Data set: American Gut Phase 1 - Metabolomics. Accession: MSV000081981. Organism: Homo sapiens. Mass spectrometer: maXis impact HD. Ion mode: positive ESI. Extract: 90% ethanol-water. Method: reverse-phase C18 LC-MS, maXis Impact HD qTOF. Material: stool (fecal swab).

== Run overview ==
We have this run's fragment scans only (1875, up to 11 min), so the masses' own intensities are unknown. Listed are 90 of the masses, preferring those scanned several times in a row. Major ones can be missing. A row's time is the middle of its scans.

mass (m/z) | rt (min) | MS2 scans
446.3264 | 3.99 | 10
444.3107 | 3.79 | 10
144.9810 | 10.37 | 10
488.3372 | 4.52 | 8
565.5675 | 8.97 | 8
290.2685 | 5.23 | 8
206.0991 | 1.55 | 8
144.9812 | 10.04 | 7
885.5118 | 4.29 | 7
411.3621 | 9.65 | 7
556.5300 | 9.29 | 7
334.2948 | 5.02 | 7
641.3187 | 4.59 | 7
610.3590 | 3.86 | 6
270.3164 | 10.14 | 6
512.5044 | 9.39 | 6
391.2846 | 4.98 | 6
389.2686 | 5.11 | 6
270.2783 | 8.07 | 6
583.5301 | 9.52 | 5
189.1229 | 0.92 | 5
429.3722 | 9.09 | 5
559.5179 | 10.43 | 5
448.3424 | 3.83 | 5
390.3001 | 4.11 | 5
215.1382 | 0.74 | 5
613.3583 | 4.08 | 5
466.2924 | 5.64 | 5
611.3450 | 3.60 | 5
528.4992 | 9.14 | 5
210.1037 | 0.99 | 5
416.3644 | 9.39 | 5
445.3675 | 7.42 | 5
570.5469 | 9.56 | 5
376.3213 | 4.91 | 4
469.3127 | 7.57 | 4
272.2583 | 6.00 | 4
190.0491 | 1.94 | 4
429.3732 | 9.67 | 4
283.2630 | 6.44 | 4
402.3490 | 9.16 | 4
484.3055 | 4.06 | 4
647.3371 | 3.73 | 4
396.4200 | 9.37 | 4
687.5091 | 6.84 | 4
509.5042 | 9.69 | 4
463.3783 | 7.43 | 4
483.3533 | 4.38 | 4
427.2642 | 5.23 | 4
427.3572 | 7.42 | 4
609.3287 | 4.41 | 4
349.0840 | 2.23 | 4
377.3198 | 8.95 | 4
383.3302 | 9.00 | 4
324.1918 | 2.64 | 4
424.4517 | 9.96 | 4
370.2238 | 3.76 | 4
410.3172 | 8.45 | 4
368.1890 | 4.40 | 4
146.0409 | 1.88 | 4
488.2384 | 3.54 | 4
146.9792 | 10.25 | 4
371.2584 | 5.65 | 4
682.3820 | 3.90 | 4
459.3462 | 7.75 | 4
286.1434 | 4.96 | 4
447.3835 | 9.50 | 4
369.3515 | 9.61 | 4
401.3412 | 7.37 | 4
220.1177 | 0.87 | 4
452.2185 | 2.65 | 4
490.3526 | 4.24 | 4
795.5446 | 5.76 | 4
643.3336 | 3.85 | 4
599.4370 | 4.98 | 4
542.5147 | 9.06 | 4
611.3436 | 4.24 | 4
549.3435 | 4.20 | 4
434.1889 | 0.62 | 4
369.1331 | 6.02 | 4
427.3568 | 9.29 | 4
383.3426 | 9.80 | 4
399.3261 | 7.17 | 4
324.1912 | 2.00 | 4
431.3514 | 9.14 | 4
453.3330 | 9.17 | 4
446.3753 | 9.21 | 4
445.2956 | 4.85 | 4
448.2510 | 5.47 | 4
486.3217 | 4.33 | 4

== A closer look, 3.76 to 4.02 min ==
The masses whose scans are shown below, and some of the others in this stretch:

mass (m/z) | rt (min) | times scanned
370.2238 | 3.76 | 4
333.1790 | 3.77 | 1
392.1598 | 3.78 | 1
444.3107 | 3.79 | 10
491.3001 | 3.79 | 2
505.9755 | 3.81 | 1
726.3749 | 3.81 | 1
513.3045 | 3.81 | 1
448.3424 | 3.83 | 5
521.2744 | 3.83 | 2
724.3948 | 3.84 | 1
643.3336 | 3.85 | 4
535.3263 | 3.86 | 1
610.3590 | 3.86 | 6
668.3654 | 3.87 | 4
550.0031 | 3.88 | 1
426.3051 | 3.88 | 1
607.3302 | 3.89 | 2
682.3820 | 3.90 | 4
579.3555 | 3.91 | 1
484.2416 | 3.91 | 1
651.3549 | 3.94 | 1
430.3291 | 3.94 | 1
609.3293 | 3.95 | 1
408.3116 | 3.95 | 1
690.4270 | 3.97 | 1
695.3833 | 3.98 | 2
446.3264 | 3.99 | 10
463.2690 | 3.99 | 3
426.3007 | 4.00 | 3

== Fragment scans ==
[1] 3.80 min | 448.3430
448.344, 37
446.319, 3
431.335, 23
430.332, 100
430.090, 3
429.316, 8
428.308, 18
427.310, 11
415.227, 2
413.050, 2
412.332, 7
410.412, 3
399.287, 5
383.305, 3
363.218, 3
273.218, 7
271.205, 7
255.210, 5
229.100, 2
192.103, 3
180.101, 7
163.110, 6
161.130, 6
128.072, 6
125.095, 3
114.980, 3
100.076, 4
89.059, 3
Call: Tentative composition C27H46NO4+. A better scan would help confirm this.

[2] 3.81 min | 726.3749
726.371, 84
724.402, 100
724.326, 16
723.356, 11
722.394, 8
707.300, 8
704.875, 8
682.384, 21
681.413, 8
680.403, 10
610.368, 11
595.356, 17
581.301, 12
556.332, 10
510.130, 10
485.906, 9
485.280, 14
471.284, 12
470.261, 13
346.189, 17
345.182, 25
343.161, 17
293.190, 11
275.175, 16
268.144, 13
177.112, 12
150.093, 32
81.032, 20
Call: Neutral losses: CO2 to 682.384. No confident formula. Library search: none.

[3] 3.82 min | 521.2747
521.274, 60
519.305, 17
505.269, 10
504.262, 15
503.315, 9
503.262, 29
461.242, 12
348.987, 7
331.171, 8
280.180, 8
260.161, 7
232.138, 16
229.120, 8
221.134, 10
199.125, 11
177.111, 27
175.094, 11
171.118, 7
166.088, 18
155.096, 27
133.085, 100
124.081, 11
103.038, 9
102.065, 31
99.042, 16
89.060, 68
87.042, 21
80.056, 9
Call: Neutral losses: H2O to 503.262. By mass alone: 103.038 C4H7O3+, 102.065 C3H8N3O+, 89.060 C4H9O2+. Possible markers: 89.060 (polyethylene glycol unit). No confident formula. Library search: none.

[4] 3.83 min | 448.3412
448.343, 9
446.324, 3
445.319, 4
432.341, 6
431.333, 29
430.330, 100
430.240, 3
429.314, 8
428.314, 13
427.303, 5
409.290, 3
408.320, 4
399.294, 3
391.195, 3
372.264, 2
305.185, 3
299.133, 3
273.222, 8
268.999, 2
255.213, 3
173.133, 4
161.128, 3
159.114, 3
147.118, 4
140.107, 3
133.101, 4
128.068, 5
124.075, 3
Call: Tentative composition C27H46NO4+. A better scan would help confirm this. Estimated probability 0.89.
Peaks: m/z 133.101 C10H13+; m/z 430.330 C27H44NO3+ (loss of H2O); m/z 448.343 precursor

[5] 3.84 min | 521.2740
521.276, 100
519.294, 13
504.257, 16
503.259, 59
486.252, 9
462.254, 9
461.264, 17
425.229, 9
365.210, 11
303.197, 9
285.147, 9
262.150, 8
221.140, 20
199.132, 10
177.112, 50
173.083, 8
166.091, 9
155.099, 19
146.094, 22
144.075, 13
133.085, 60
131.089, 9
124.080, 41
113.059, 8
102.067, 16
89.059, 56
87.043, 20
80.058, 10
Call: By mass alone: 133.085 C6H13O3+, 113.059 C6H9O2+, 89.059 C4H9O2+. Possible markers: 133.085 (polyethylene glycol unit), 89.059 (polyethylene glycol unit). No confident formula. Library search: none.

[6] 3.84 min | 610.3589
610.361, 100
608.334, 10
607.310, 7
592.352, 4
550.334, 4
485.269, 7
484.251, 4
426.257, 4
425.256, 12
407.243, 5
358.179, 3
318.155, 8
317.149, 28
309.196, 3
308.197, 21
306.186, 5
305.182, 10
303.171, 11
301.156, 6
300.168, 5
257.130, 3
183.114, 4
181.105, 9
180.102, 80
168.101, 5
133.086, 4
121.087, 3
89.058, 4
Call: No confident formula. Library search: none.

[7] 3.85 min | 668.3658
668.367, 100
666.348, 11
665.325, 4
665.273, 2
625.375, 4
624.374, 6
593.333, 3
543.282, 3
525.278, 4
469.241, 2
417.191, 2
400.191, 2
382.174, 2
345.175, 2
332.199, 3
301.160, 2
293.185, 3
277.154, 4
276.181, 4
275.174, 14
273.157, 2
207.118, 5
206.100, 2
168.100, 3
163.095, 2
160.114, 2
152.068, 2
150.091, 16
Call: Neutral losses: CO2 to 624.374, C2H5NO2 to 593.333. By mass alone: 150.091 C9H12NO+. No confident formula. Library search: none.

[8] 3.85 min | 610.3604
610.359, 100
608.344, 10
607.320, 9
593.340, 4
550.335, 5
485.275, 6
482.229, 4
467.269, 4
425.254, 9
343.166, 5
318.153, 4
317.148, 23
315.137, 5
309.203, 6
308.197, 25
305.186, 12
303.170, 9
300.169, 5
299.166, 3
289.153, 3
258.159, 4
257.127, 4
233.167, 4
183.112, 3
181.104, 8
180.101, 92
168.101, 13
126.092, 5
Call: C33H48N5O6+; most likely C33H47N5O6 as [M+H]+. No structure assigned. Estimated probability 0.91.
Peaks: m/z 168.101 C9H14NO2+; m/z 180.101 C10H14NO2+; m/z 258.159 C15H20N3O+; m/z 300.169 C17H22N3O2+; m/z 303.170 C17H23N2O3+; m/z 305.186 C17H25N2O3+; m/z 315.137 C22H19O2+; m/z 317.148 C17H21N2O4+; m/z 467.269 C31H35N2O2+; m/z 550.335 C31H44N5O4+ (loss of C2H4O2); m/z 610.359 precursor

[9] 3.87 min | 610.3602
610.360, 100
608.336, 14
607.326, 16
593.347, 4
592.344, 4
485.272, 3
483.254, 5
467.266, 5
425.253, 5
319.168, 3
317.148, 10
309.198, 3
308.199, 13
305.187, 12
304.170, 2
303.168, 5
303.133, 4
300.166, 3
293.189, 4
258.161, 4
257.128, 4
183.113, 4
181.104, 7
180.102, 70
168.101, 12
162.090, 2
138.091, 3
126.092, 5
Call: C33H48N5O6+; most likely C33H47N5O6 as [M+H]+. No structure assigned. Estimated probability 0.91.
Peaks: m/z 168.101 C9H14NO2+; m/z 180.102 C10H14NO2+; m/z 257.128 C15H17N2O2+; m/z 293.189 C21H25O+; m/z 303.133 C16H19N2O4+; m/z 308.199 C21H26NO+; m/z 317.148 C17H21N2O4+; m/z 319.168 C22H23O2+; m/z 425.253 C24H33N4O3+; m/z 467.266 C31H35N2O2+; m/z 485.272 C26H37N4O5+; m/z 592.344 C33H46N5O5+ (loss of H2O); m/z 610.360 precursor

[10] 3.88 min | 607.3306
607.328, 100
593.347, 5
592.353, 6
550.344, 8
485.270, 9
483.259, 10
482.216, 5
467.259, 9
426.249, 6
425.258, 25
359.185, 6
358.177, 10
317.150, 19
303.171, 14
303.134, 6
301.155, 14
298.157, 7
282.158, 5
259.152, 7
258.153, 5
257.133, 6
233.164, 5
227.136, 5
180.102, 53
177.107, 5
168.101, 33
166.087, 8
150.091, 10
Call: Tentative composition C29H51O13+. A better scan would help confirm this. Some main peaks are unassigned, so the spectrum may be mixed.

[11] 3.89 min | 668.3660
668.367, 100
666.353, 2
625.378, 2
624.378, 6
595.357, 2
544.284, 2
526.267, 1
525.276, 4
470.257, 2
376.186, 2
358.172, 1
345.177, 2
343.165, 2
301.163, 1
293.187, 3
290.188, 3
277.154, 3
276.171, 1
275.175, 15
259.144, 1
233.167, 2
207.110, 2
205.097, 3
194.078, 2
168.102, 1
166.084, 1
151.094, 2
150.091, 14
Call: By mass alone: 150.091 C9H12NO+. No confident formula. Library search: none.

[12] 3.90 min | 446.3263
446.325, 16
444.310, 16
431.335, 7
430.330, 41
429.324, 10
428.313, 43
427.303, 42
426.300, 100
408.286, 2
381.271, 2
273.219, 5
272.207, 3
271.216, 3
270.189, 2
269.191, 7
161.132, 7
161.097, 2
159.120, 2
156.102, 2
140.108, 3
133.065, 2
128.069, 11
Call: Ion formula C27H44NO4+; adduct and structure open.

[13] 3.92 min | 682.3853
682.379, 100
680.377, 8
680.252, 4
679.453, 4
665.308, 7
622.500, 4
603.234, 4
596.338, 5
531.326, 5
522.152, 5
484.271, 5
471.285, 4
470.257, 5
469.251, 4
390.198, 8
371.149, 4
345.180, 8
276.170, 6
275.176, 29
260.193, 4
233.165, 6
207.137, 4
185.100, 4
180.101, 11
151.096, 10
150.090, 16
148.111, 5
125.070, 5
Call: By mass alone: 148.111 C10H14N+. No confident formula. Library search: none.

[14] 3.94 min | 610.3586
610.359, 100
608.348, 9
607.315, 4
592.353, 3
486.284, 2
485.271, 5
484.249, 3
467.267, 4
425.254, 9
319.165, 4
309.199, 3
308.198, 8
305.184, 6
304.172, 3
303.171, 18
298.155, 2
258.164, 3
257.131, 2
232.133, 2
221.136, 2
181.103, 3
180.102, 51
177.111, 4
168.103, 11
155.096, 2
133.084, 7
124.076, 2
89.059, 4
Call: C33H48N5O6+; most likely C33H44N4O6 as [M+NH4]+. No structure assigned. Estimated probability 0.83. Class: Tetrapyrroles and derivatives.
Peaks: m/z 180.102 C10H14NO2+; m/z 232.133 C14H18NO2+; m/z 257.131 C20H17+; m/z 303.171 C20H21N3+•; m/z 305.184 C17H25N2O3+; m/z 319.165 C17H23N2O4+; m/z 467.267 C31H35N2O2+; m/z 486.284 C28H40NO6+; m/z 610.359 precursor
Candidates for C33H44N4O6 [M+NH4]+, with the chance of each: 40% Urobilinogen, CCC1=C(C)C(Cc2[nH]c(Cc3[nH]c(CC4NC(=O)C(C)=C4CC)c(C)c3CCC(=O)O)c(CCC(=O)O)c2C)NC1=O; 3% CCC1=C(C)C(Cc2[nH]c(Cc3[nH]c(CC4NC(=O)C(CC)=C4C)c(C)c3CCC(=O)O)c(CCC(=O)O)c2C)NC1=O; 57% something else

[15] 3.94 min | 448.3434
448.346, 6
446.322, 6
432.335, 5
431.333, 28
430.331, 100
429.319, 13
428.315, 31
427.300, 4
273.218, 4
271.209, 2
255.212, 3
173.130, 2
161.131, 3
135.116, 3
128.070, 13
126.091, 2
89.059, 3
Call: Ion formula C27H46NO4+; adduct and structure open. Estimated probability 1.00. Class: Steroids and steroid derivatives.
Peaks: m/z 128.070 C6H10NO2+; m/z 430.331 C27H44NO3+ (loss of H2O)

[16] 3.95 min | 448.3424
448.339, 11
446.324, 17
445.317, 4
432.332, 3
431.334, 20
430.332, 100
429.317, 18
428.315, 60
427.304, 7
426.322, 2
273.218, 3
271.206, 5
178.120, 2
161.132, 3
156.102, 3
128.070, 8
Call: Ion formula C27H46NO4+; adduct and structure open.

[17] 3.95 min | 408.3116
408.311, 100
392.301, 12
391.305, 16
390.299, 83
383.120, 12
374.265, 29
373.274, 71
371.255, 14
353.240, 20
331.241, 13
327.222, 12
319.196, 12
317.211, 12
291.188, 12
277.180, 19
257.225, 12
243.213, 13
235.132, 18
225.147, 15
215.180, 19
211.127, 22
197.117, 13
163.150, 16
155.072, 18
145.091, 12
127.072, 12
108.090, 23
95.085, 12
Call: Tentative composition C24H42NO4+.

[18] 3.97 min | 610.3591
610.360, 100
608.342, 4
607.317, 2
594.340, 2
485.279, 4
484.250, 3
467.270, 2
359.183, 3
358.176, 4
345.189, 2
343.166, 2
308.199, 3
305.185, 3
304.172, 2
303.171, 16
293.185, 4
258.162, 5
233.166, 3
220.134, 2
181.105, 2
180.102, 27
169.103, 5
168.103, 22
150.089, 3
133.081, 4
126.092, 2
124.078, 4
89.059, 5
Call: C33H48N5O6+; most likely C33H44N4O6 as [M+NH4]+. No structure assigned. Estimated probability 0.85.
Peaks: m/z 150.089 C7H10N4+•; m/z 180.102 C10H14NO2+; m/z 293.185 C16H25N2O3+; m/z 303.171 C20H21N3+•; m/z 305.185 C17H25N2O3+; m/z 308.199 C21H26NO+; m/z 345.189 C18H25N4O3+; m/z 485.279 C31H37N2O3+; m/z 610.360 precursor
Candidates for C33H44N4O6 [M+NH4]+, with the chance of each: 40% Urobilinogen, CCC1=C(C)C(Cc2[nH]c(Cc3[nH]c(CC4NC(=O)C(C)=C4CC)c(C)c3CCC(=O)O)c(CCC(=O)O)c2C)NC1=O; 3% CCC1=C(C)C(Cc2[nH]c(Cc3[nH]c(CC4NC(=O)C(CC)=C4C)c(C)c3CCC(=O)O)c(CCC(=O)O)c2C)NC1=O; 57% something else

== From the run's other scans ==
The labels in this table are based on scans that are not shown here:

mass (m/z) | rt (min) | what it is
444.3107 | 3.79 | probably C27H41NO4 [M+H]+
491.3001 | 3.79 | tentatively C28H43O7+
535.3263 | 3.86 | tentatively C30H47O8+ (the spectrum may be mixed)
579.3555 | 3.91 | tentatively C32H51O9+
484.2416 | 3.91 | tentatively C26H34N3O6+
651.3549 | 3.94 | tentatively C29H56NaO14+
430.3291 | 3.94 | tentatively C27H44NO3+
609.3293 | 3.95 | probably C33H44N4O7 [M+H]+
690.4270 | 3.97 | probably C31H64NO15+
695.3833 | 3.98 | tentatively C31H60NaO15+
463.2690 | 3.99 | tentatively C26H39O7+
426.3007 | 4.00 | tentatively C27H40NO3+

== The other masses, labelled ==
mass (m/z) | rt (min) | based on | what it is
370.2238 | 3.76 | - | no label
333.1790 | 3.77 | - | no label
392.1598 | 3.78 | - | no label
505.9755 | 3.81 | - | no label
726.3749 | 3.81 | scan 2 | no label
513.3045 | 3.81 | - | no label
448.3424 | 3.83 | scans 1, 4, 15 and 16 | tentatively C27H46NO4+
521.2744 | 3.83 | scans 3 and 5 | no label
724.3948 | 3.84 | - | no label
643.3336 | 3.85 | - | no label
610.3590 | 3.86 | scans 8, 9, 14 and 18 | probably C33H47N5O6 [M+H]+
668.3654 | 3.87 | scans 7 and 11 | no label
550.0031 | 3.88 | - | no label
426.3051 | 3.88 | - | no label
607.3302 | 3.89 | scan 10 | tentatively C29H51O13+ (the spectrum may be mixed)
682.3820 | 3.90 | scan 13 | no label
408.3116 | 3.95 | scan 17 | tentatively C24H42NO4+
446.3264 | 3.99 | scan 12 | probably C27H44NO4+